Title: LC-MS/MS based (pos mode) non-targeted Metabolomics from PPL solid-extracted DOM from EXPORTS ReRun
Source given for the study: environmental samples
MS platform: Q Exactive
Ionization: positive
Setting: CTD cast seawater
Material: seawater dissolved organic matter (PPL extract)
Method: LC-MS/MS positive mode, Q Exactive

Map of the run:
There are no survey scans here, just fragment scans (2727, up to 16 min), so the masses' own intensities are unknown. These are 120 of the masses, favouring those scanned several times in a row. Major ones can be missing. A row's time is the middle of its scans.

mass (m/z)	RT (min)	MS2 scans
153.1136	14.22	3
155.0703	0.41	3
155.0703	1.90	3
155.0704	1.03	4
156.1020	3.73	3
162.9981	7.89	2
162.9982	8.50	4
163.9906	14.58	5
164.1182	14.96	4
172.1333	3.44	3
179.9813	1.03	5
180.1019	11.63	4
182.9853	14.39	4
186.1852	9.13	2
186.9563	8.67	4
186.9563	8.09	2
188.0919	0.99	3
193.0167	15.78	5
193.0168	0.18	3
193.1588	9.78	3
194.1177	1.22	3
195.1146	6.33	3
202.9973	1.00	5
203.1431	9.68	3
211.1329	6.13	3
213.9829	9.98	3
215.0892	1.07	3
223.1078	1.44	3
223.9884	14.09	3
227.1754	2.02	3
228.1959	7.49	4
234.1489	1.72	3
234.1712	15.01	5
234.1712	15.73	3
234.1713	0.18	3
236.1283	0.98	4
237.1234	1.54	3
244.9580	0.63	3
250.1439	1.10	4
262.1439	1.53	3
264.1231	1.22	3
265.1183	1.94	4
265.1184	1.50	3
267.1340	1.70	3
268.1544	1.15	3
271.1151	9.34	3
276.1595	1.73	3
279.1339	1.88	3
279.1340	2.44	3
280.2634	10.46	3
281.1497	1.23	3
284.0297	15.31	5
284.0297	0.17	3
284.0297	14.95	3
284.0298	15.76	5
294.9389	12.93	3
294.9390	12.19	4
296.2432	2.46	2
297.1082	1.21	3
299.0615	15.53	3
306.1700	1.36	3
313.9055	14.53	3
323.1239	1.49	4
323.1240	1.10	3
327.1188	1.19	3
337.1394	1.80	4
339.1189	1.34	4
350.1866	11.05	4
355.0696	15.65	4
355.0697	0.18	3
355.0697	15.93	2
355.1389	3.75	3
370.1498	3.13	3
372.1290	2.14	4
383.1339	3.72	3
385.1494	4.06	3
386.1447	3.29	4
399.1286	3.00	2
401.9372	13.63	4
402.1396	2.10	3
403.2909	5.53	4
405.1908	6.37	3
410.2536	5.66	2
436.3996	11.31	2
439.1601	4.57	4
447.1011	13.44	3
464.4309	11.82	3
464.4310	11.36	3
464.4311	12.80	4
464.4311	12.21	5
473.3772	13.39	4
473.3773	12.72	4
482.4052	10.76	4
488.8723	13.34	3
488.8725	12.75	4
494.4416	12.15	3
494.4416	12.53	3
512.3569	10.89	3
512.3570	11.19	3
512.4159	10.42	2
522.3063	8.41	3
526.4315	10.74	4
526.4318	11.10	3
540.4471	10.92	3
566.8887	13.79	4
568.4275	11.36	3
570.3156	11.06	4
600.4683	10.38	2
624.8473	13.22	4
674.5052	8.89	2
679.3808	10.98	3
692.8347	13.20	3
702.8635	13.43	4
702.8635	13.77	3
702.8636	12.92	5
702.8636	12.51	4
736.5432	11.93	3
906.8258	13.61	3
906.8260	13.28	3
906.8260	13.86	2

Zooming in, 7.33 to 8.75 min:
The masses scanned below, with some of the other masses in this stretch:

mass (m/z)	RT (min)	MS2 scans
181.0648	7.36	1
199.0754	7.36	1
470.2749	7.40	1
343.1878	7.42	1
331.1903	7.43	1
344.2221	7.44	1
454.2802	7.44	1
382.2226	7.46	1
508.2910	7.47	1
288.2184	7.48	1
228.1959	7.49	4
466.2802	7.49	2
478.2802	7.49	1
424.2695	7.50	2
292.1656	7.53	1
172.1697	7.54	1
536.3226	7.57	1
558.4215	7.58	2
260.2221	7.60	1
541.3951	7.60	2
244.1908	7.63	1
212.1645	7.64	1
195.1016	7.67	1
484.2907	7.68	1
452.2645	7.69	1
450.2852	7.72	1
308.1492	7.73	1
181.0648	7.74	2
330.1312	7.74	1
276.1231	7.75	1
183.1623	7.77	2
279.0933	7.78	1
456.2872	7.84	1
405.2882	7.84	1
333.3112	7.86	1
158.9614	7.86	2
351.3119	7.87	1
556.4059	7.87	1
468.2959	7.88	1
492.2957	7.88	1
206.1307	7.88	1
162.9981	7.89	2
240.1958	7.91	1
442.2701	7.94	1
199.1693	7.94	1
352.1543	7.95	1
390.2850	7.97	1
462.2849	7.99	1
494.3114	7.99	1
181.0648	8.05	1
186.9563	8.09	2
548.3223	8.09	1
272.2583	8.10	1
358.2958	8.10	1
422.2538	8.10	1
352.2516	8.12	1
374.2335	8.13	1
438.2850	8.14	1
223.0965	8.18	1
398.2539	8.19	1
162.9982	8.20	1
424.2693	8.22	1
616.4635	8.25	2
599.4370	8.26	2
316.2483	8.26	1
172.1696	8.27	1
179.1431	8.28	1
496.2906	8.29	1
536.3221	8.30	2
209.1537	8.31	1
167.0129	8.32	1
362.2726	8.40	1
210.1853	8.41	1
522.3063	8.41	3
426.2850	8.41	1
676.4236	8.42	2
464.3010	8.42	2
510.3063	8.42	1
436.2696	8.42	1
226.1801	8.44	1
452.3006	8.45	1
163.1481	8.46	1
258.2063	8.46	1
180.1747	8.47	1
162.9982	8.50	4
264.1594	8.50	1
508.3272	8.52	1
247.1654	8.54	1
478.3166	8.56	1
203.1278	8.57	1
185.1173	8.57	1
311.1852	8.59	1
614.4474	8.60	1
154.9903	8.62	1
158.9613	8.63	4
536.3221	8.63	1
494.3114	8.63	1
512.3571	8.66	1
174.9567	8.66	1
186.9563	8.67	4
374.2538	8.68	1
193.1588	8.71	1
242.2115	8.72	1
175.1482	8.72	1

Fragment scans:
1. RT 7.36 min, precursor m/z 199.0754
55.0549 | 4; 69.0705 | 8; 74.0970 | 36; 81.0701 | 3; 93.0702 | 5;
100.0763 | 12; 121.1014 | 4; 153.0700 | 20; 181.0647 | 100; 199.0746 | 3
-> Likely formula C13H10O2 ([M+H]+, ion C13H11O2+).
Possible structures for C13H10O2 [M+H]+ (probability):
Xanthydrol, OC1c2ccccc2Oc2ccccc21, p=0.05
4-phenylbenzoic-acid, O=C(O)c1ccc(-c2ccccc2)cc1, p=0.04
2-phenylbenzoic acid, O=C(O)c1ccccc1-c1ccccc1, p=0.03
other, p=0.88
Annotated peaks:
199.0746 C13H11O2+ precursor
181.0647 C13H9O+ (H2O lost)
153.0700 C12H9+ (CH2O2 lost)

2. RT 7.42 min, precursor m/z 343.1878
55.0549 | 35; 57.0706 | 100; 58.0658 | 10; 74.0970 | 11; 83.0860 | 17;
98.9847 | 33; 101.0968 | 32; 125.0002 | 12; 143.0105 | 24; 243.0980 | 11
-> Likely formula C14H31O7P ([M+H]+, ion C14H32O7P+).
Possible structures for C14H31O7P [M+H]+ (probability):
bis(2-butoxyethyl) 2-hydroxyethyl phosphate, CCCCOCCOP(=O)(OCCO)OCCOCCCC, p=0.24
CCCCOCCOCCOP(=O)(O)OCCOCCCC (in silico), p=0.05
other, p=0.71
Annotated peaks:
143.0105 C2H8O5P+
125.0002 C2H6O4P+
101.0968 C6H13O+
98.9847 H4O4P+
83.0860 C6H11+
57.0706 C4H9+
55.0549 C4H7+

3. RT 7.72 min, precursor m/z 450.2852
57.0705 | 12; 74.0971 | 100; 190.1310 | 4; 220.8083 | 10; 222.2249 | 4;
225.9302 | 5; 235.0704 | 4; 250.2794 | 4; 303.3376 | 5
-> Small ions: 74.0971 C4H12N+, 57.0705 C4H9+. Tentative formulas, best first: C25H40NO6+ 0.41.

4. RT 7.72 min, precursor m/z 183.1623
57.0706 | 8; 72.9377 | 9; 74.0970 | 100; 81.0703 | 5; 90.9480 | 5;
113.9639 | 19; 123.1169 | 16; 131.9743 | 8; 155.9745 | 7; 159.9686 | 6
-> Small ions: 123.1169 C9H15+, 74.0970 C4H12N+.

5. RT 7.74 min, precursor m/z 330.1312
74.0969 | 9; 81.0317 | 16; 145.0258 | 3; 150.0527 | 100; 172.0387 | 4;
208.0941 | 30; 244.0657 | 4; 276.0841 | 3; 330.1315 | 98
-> Tentative composition C16H21NNaO5+.
Annotated peaks:
330.1315 C16H21NNaO5+ precursor
208.0941 C9H15NNaO3+ (C7H6O2 lost)
150.0527 C6H9NNaO2+ (C10H12O3 lost)
81.0317 C3H6NaO+
74.0969 C4H12N+

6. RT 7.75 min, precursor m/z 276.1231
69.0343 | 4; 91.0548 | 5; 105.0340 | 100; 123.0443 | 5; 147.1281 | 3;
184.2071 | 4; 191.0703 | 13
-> Composition C15H18NO4+; not identified further.
Annotated peaks:
191.0703 C11H11O3+ (C4H7NO lost)
123.0443 C7H7O2+ (C8H11NO2 lost)
105.0340 C7H5O+ (C8H13NO3 lost)
91.0548 C7H7+ (C8H11NO4 lost)

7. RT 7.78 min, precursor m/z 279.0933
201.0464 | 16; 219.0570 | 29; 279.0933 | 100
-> Composition C18H16OP+; not identified further.

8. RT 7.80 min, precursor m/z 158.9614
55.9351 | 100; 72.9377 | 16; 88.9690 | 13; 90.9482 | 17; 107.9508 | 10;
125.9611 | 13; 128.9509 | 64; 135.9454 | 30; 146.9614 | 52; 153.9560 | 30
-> Reads as salt cluster ion.

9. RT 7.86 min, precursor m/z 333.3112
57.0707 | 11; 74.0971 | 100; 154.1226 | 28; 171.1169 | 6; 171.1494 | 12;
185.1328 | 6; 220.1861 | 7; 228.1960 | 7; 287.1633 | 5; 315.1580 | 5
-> Tentative composition C18H41N2O3+.
Annotated peaks:
171.1494 C9H19N2O+
154.1226 C9H16NO+
74.0971 C4H12N+
57.0707 C4H9+

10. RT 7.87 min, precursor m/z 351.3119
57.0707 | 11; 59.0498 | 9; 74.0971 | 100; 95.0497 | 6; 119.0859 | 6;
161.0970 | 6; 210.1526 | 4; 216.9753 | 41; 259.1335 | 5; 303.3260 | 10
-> Small ions: 119.0859 C9H11+, 95.0497 C6H7O+, 74.0971 C4H12N+.

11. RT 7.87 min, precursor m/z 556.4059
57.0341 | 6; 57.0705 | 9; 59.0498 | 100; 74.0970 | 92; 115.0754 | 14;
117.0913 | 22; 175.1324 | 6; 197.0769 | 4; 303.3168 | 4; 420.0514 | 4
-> Small ions: 117.0913 C6H13O2+, 115.0754 C6H11O2+, 74.0970 C4H12N+, 57.0705 C4H9+, 57.0341 C3H5O+.

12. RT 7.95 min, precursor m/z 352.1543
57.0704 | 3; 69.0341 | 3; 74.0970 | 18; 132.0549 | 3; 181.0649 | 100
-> Composition C21H22NO4+; not identified further.
Annotated peaks:
181.0649 C13H9O+ (C8H13NO3 lost)
74.0970 C4H12N+

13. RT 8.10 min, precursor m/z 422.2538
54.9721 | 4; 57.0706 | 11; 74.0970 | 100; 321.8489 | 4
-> Composition C23H36NO6+; not identified further.
Annotated peaks:
74.0970 C4H12N+
57.0706 C4H9+

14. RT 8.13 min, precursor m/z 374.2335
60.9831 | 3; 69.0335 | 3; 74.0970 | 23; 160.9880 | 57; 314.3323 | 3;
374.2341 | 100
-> Composition C17H37NNaO4S+; not identified further. Another ion of the same compound would help confirm this.
Annotated peaks:
374.2341 C17H37NNaO4S+ precursor
160.9880 C3H6NaO4S+
74.0970 C4H12N+
69.0335 C4H5O+

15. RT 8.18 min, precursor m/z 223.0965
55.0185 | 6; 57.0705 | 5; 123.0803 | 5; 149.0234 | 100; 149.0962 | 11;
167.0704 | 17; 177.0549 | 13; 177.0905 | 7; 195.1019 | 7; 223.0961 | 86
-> Likely formula C12H14O4 ([M+H]+, ion C12H15O4+).
Annotated peaks:
223.0961 C12H15O4+ precursor
195.1019 C11H15O3+ (CO lost)
177.0549 C10H9O3+ (C2H6O lost)
167.0704 C9H11O3+ (C3H4O lost)
149.0962 C10H13O+ (C2H2O3 lost)
149.0234 C8H5O3+ (C4H10O lost)
123.0803 C8H11O+ (C4H4O3 lost)
57.0705 C4H9+ (C8H6O4 lost)
55.0185 C3H3O+ (C9H12O3 lost)

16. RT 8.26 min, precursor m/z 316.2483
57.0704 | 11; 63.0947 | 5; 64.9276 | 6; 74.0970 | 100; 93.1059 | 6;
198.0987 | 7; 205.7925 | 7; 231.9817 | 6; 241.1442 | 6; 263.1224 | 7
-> Composition C17H34NO4+; not identified further.
Annotated peaks:
74.0970 C4H12N+
57.0704 C4H9+

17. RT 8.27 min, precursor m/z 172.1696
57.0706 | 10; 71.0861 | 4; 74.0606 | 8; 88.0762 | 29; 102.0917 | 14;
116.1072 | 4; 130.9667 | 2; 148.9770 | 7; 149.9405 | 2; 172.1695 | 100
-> Likely Decanamide, CCCCCCCCCC(N)=O (C10H21NO, [M+H]+). Likely class: Fatty Acyls.
Possible structures for C10H21NO [M+H]+ (probability):
Decanamide, CCCCCCCCCC(N)=O, p=0.72
other, p=0.28
Annotated peaks:
172.1695 C10H22NO+ precursor
116.1072 C6H14NO+ (C4H8 lost)
102.0917 C5H12NO+ (C5H10 lost)
88.0762 C4H10NO+ (C6H12 lost)
74.0606 C3H8NO+ (C7H14 lost)
71.0861 C5H11+ (C5H11NO lost)
57.0706 C4H9+ (C6H13NO lost)

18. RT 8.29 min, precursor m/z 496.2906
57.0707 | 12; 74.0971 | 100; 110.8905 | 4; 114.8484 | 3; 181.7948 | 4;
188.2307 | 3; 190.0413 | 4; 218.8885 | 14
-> Small ions: 74.0971 C4H12N+. Tentative formulas, best first: C26H42NO8+ 0.15.

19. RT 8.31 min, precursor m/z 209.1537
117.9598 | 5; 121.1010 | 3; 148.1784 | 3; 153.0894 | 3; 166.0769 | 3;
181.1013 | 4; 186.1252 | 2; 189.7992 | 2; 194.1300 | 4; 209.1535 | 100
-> Tentative composition C13H21O2+. This scan alone may not settle the call.

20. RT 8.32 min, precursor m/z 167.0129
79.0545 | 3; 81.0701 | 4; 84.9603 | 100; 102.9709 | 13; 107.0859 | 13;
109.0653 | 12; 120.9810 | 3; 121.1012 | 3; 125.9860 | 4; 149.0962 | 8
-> Reads as calcium adduct ion (CaC5H7N2O2+).

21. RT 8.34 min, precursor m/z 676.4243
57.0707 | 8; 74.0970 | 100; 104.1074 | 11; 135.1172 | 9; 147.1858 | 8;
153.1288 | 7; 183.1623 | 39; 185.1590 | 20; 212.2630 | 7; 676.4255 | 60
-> Small ions: 135.1172 C10H15+, 104.1074 C5H14NO+, 74.0970 C4H12N+.

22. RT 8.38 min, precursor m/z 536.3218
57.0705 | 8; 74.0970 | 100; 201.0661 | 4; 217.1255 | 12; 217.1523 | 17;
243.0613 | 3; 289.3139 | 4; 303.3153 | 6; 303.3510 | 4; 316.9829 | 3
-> Small ions: 74.0970 C4H12N+, 57.0705 C4H9+.

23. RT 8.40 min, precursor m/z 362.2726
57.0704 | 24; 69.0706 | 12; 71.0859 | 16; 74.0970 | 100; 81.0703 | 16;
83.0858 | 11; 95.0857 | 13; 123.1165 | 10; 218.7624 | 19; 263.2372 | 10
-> Small ions: 95.0857 C7H11+, 83.0858 C6H11+, 81.0703 C6H9+, 74.0970 C4H12N+, 71.0859 C5H11+, 57.0704 C4H9+. Tentative formulas, best first: C19H40NO3S+ 0.45.

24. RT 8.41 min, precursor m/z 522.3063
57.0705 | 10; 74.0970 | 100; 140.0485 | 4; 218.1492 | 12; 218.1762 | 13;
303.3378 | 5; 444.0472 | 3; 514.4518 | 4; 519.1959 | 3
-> Tentative composition C28H44NO8+.
Annotated peaks:
218.1762 C11H24NO3+
74.0970 C4H12N+
57.0705 C4H9+

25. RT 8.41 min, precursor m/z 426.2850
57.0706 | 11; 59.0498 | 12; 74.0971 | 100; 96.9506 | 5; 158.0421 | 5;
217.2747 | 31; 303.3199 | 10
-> Tentative composition C23H40NO6+.
Annotated peaks:
74.0971 C4H12N+
59.0498 C3H7O+
57.0706 C4H9+

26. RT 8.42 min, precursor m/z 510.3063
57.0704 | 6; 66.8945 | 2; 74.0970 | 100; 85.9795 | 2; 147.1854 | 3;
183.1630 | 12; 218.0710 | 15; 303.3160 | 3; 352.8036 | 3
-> Small ions: 74.0970 C4H12N+, 57.0704 C4H9+.

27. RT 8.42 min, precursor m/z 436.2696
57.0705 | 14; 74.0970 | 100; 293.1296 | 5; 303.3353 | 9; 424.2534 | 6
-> Small ions: 74.0970 C4H12N+, 57.0705 C4H9+. Tentative formulas, best first: C24H38NO6+ 0.52.

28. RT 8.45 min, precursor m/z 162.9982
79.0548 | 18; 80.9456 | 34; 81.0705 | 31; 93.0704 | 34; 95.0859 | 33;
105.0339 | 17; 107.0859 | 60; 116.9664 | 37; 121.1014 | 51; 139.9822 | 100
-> Reads as inorganic or metal-containing ion. This scan alone may not settle the call.

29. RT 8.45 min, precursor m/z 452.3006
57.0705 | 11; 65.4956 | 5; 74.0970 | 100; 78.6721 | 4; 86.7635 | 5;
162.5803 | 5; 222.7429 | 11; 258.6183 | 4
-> Tentative composition C25H42NO6+.
Annotated peaks:
74.0970 C4H12N+
57.0705 C4H9+

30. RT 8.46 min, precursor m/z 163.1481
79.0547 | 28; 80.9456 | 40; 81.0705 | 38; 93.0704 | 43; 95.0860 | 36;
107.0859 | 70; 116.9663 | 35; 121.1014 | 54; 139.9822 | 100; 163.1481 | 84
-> Composition C12H19+; not identified further. May be an in-source fragment.
Annotated peaks:
163.1481 C12H19+ precursor
121.1014 C9H13+ (C3H6 lost)
107.0859 C8H11+ (C4H8 lost)
95.0860 C7H11+ (C5H8 lost)
93.0704 C7H9+ (C5H10 lost)
81.0705 C6H9+ (C6H10 lost)
79.0547 C6H7+ (C6H12 lost)

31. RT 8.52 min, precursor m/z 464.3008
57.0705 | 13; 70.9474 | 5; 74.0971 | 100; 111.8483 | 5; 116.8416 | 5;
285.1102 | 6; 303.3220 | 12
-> Composition C26H42NO6+; not identified further. This scan alone may not settle the call.
Annotated peaks:
57.0705 C4H9+

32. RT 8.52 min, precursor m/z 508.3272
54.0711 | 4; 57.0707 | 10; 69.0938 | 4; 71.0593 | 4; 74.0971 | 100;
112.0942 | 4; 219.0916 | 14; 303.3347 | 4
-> Tentative composition C28H46NO7+. Another ion of the same compound would help confirm this.
Annotated peaks:
74.0971 C4H12N+
57.0707 C4H9+

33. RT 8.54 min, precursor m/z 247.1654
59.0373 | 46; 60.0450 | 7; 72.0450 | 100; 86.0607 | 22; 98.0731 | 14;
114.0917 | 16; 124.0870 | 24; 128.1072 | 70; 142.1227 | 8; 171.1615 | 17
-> Likely formula C11H22N2O4 ([M+H]+, ion C11H23N2O4+).
Possible structures for C11H22N2O4 [M+H]+ (probability):
NC(=O)CCCCCCCCCCO[N+](=O)[O-] (in silico), p=0.10
other, p=0.90
Annotated peaks:
142.1227 C8H16NO+ (C3H7NO3 lost)
128.1072 C7H14NO+ (C4H9NO3 lost)
114.0917 C6H12NO+ (C5H11NO3 lost)
86.0607 C4H8NO+ (C7H15NO3 lost)
72.0450 C3H6NO+ (C8H17NO3 lost)
60.0450 C2H6NO+ (C9H17NO3 lost)

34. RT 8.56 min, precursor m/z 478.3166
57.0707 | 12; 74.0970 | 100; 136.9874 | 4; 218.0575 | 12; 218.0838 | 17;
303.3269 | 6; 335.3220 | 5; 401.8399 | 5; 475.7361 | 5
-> Small ions: 74.0970 C4H12N+. Tentative formulas, best first: C27H44NO6+ 0.48.

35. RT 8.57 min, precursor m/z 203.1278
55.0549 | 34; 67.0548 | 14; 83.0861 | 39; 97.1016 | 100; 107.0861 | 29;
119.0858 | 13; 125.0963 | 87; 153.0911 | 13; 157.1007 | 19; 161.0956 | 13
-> Tentatively COC(=O)CCCCCCCC(=O)O (C10H18O4, [M+H]+).
Possible structures for C10H18O4 [M+H]+ (probability):
COC(=O)CCCCCCCC(=O)O, p=0.63
Sebacic acid, O=C(O)CCCCCCCCC(=O)O, p=0.09
other, p=0.28
Annotated peaks:
153.0911 C9H13O2+
125.0963 C8H13O+ (C2H6O3 lost)
119.0858 C9H11+
107.0861 C8H11+
97.1016 C7H13+ (C3H6O4 lost)
83.0861 C6H11+ (C4H8O4 lost)
67.0548 C5H7+ (C5H12O4 lost)
55.0549 C4H7+ (C6H12O4 lost)

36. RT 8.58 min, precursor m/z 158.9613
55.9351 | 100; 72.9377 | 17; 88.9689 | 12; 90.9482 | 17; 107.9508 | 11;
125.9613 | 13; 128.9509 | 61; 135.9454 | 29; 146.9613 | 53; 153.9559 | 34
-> Reads as salt cluster ion.

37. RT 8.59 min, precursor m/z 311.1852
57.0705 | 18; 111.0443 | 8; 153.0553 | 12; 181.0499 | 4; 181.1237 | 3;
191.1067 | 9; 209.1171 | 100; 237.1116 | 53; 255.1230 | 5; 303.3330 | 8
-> Likely formula C17H26O5 ([M+H]+, ion C17H27O5+).
Annotated peaks:
255.1230 C13H19O5+ (C4H8 lost)
209.1171 C12H17O3+ (C5H10O2 lost)
191.1067 C12H15O2+ (C5H12O3 lost)
181.0499 C9H9O4+ (C8H18O lost)
153.0553 C8H9O3+ (C9H18O2 lost)
111.0443 C6H7O2+
57.0705 C4H9+

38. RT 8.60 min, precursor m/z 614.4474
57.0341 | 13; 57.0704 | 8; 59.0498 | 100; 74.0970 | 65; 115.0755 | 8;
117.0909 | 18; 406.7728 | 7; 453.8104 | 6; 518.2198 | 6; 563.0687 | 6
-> Tentative composition C30H64NO11+. Likely class: Organooxygen compounds.
Annotated peaks:
117.0909 C6H13O2+
115.0755 C6H11O2+
59.0498 C3H7O+
57.0704 C4H9+
57.0341 C3H5O+

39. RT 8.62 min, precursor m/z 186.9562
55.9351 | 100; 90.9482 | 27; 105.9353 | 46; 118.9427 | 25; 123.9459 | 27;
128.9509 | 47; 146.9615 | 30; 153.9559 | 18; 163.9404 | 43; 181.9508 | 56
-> Reads as inorganic or metal-containing ion.

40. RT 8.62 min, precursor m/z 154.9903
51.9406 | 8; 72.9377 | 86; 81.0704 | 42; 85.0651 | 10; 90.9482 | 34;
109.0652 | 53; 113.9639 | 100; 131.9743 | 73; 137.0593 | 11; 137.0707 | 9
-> Reads as iron adduct ion (FeC4H7N2O+).

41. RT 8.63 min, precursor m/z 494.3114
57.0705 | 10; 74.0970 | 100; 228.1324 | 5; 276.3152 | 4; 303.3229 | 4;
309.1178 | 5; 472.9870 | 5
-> Tentative composition C27H44NO7+. Another ion of the same compound would help confirm this.
Annotated peaks:
74.0970 C4H12N+
57.0705 C4H9+

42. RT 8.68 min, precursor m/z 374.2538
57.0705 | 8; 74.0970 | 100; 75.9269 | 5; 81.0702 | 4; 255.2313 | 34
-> Tentative composition C19H36NO6+.
Annotated peaks:
81.0702 C6H9+
74.0970 C4H12N+
57.0705 C4H9+

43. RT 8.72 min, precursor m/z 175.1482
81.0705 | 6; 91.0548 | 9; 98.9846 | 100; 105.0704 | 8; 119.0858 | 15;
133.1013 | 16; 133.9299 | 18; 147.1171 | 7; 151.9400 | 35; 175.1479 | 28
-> Composition C13H19+; not identified further. This scan alone may not settle the call. Some main peaks are unassigned, so the spectrum may be mixed.

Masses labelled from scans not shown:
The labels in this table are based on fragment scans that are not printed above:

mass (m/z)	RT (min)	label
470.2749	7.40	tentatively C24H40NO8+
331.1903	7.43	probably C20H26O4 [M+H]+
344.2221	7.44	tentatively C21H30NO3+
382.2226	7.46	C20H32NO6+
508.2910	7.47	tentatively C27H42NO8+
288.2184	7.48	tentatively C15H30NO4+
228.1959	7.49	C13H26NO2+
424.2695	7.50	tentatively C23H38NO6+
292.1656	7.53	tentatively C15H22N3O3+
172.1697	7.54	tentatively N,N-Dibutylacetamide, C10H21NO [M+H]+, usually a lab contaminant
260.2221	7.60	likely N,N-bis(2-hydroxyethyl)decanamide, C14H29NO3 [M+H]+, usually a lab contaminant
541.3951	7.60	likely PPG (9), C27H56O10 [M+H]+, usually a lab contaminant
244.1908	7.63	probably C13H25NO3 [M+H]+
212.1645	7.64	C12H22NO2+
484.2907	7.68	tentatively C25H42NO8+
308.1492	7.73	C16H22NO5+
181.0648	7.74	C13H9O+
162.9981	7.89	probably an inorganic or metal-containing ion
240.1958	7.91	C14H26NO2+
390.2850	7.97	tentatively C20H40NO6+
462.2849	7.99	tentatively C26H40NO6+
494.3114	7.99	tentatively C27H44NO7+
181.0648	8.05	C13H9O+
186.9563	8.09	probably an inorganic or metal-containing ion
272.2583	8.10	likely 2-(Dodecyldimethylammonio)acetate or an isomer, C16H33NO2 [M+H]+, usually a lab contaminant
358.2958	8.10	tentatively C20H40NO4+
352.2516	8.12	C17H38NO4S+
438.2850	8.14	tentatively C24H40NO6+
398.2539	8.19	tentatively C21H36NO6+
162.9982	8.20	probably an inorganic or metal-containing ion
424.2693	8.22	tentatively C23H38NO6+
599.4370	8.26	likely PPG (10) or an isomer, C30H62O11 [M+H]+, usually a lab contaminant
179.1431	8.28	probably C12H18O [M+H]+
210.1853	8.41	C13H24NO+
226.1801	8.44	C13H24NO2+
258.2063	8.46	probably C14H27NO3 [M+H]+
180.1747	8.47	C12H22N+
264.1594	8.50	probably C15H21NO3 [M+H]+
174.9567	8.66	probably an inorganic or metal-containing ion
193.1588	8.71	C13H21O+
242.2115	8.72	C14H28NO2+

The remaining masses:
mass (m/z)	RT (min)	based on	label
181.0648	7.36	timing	probably [M+H-H2O]+ of the molecule that gives 199.0754 (C13H10O2)
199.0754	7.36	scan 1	probably C13H10O2 [M+H]+
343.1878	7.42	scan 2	probably C14H31O7P [M+H]+
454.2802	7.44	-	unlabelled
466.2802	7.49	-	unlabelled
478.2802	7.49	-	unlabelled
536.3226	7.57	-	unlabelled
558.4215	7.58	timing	probably [M+NH4]+ of the molecule that gives 541.3951 (likely PPG (9)), usually a lab contaminant
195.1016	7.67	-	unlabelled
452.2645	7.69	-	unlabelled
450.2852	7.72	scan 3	unlabelled
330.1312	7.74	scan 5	tentatively C16H21NNaO5+
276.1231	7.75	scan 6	C15H18NO4+
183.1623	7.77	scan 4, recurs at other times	unlabelled (perhaps background, or a peak's tail)
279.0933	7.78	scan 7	probably C18H16OP+
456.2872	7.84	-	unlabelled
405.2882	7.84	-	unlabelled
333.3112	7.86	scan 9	tentatively C18H41N2O3+
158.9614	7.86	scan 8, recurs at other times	probably a salt cluster ion (perhaps background, or a peak's tail)
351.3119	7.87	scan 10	unlabelled
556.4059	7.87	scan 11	unlabelled
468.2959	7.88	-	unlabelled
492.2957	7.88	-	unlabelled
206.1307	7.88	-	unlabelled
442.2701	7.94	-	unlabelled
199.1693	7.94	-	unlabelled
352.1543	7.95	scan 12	C21H22NO4+
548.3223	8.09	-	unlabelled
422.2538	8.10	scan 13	C23H36NO6+
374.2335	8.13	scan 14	probably C17H37NNaO4S+
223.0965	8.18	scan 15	probably C12H14O4 [M+H]+
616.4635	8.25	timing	probably [M+NH4]+ of the molecule that gives 599.4370 (likely PPG (10) or an isomer), usually a lab contaminant
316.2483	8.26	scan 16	C17H34NO4+
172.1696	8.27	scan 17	likely Decanamide, C10H21NO [M+H]+
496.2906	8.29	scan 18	unlabelled
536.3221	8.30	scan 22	unlabelled
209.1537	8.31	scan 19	tentatively C13H21O2+
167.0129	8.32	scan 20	probably a calcium adduct ion
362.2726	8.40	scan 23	unlabelled
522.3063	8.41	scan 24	tentatively C28H44NO8+
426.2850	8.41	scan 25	tentatively C23H40NO6+
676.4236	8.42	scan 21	unlabelled
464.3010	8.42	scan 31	probably C26H42NO6+
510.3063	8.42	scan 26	unlabelled
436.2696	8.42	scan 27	unlabelled
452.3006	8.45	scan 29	tentatively C25H42NO6+
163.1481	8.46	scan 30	C12H19+
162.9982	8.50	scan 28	probably an inorganic or metal-containing ion
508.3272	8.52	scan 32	tentatively C28H46NO7+
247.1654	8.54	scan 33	probably C11H22N2O4 [M+H]+
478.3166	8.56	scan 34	unlabelled
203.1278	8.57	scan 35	tentatively COC(=O)CCCCCCCC(=O)O, C10H18O4 [M+H]+
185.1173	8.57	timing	probably [M+H-H2O]+ of the molecule that gives 203.1278 (tentatively COC(=O)CCCCCCCC(=O)O)
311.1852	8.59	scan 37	probably C17H26O5 [M+H]+
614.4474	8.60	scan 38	tentatively C30H64NO11+
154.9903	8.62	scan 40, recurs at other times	probably an iron adduct ion (perhaps background, or a peak's tail)
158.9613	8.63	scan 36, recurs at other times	probably a salt cluster ion (perhaps background, or a peak's tail)
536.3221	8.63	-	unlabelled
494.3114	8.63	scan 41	tentatively C27H44NO7+
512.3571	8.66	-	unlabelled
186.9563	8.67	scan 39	probably an inorganic or metal-containing ion
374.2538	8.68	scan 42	tentatively C19H36NO6+
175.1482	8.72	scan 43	probably C13H19+ (the spectrum may be mixed)

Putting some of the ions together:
- At 7.36 min, 2 masses probably come from one molecule, C13H10O2: 199.0754 [M+H]+ and 181.0648 [M+H-H2O]+.
- At 7.60 min, 2 masses probably come from one molecule, likely PPG (9) (C27H56O10), usually a lab contaminant: 541.3951 [M+H]+ and 558.4215 [M+NH4]+.
- At 8.26 min, 2 masses probably come from one molecule, likely PPG (10) or an isomer (C30H62O11), usually a lab contaminant: 599.4370 [M+H]+ and 616.4635 [M+NH4]+.
- At 8.57 min, 2 masses probably come from one molecule, tentatively COC(=O)CCCCCCCC(=O)O (C10H18O4): 203.1278 [M+H]+ and 185.1173 [M+H-H2O]+.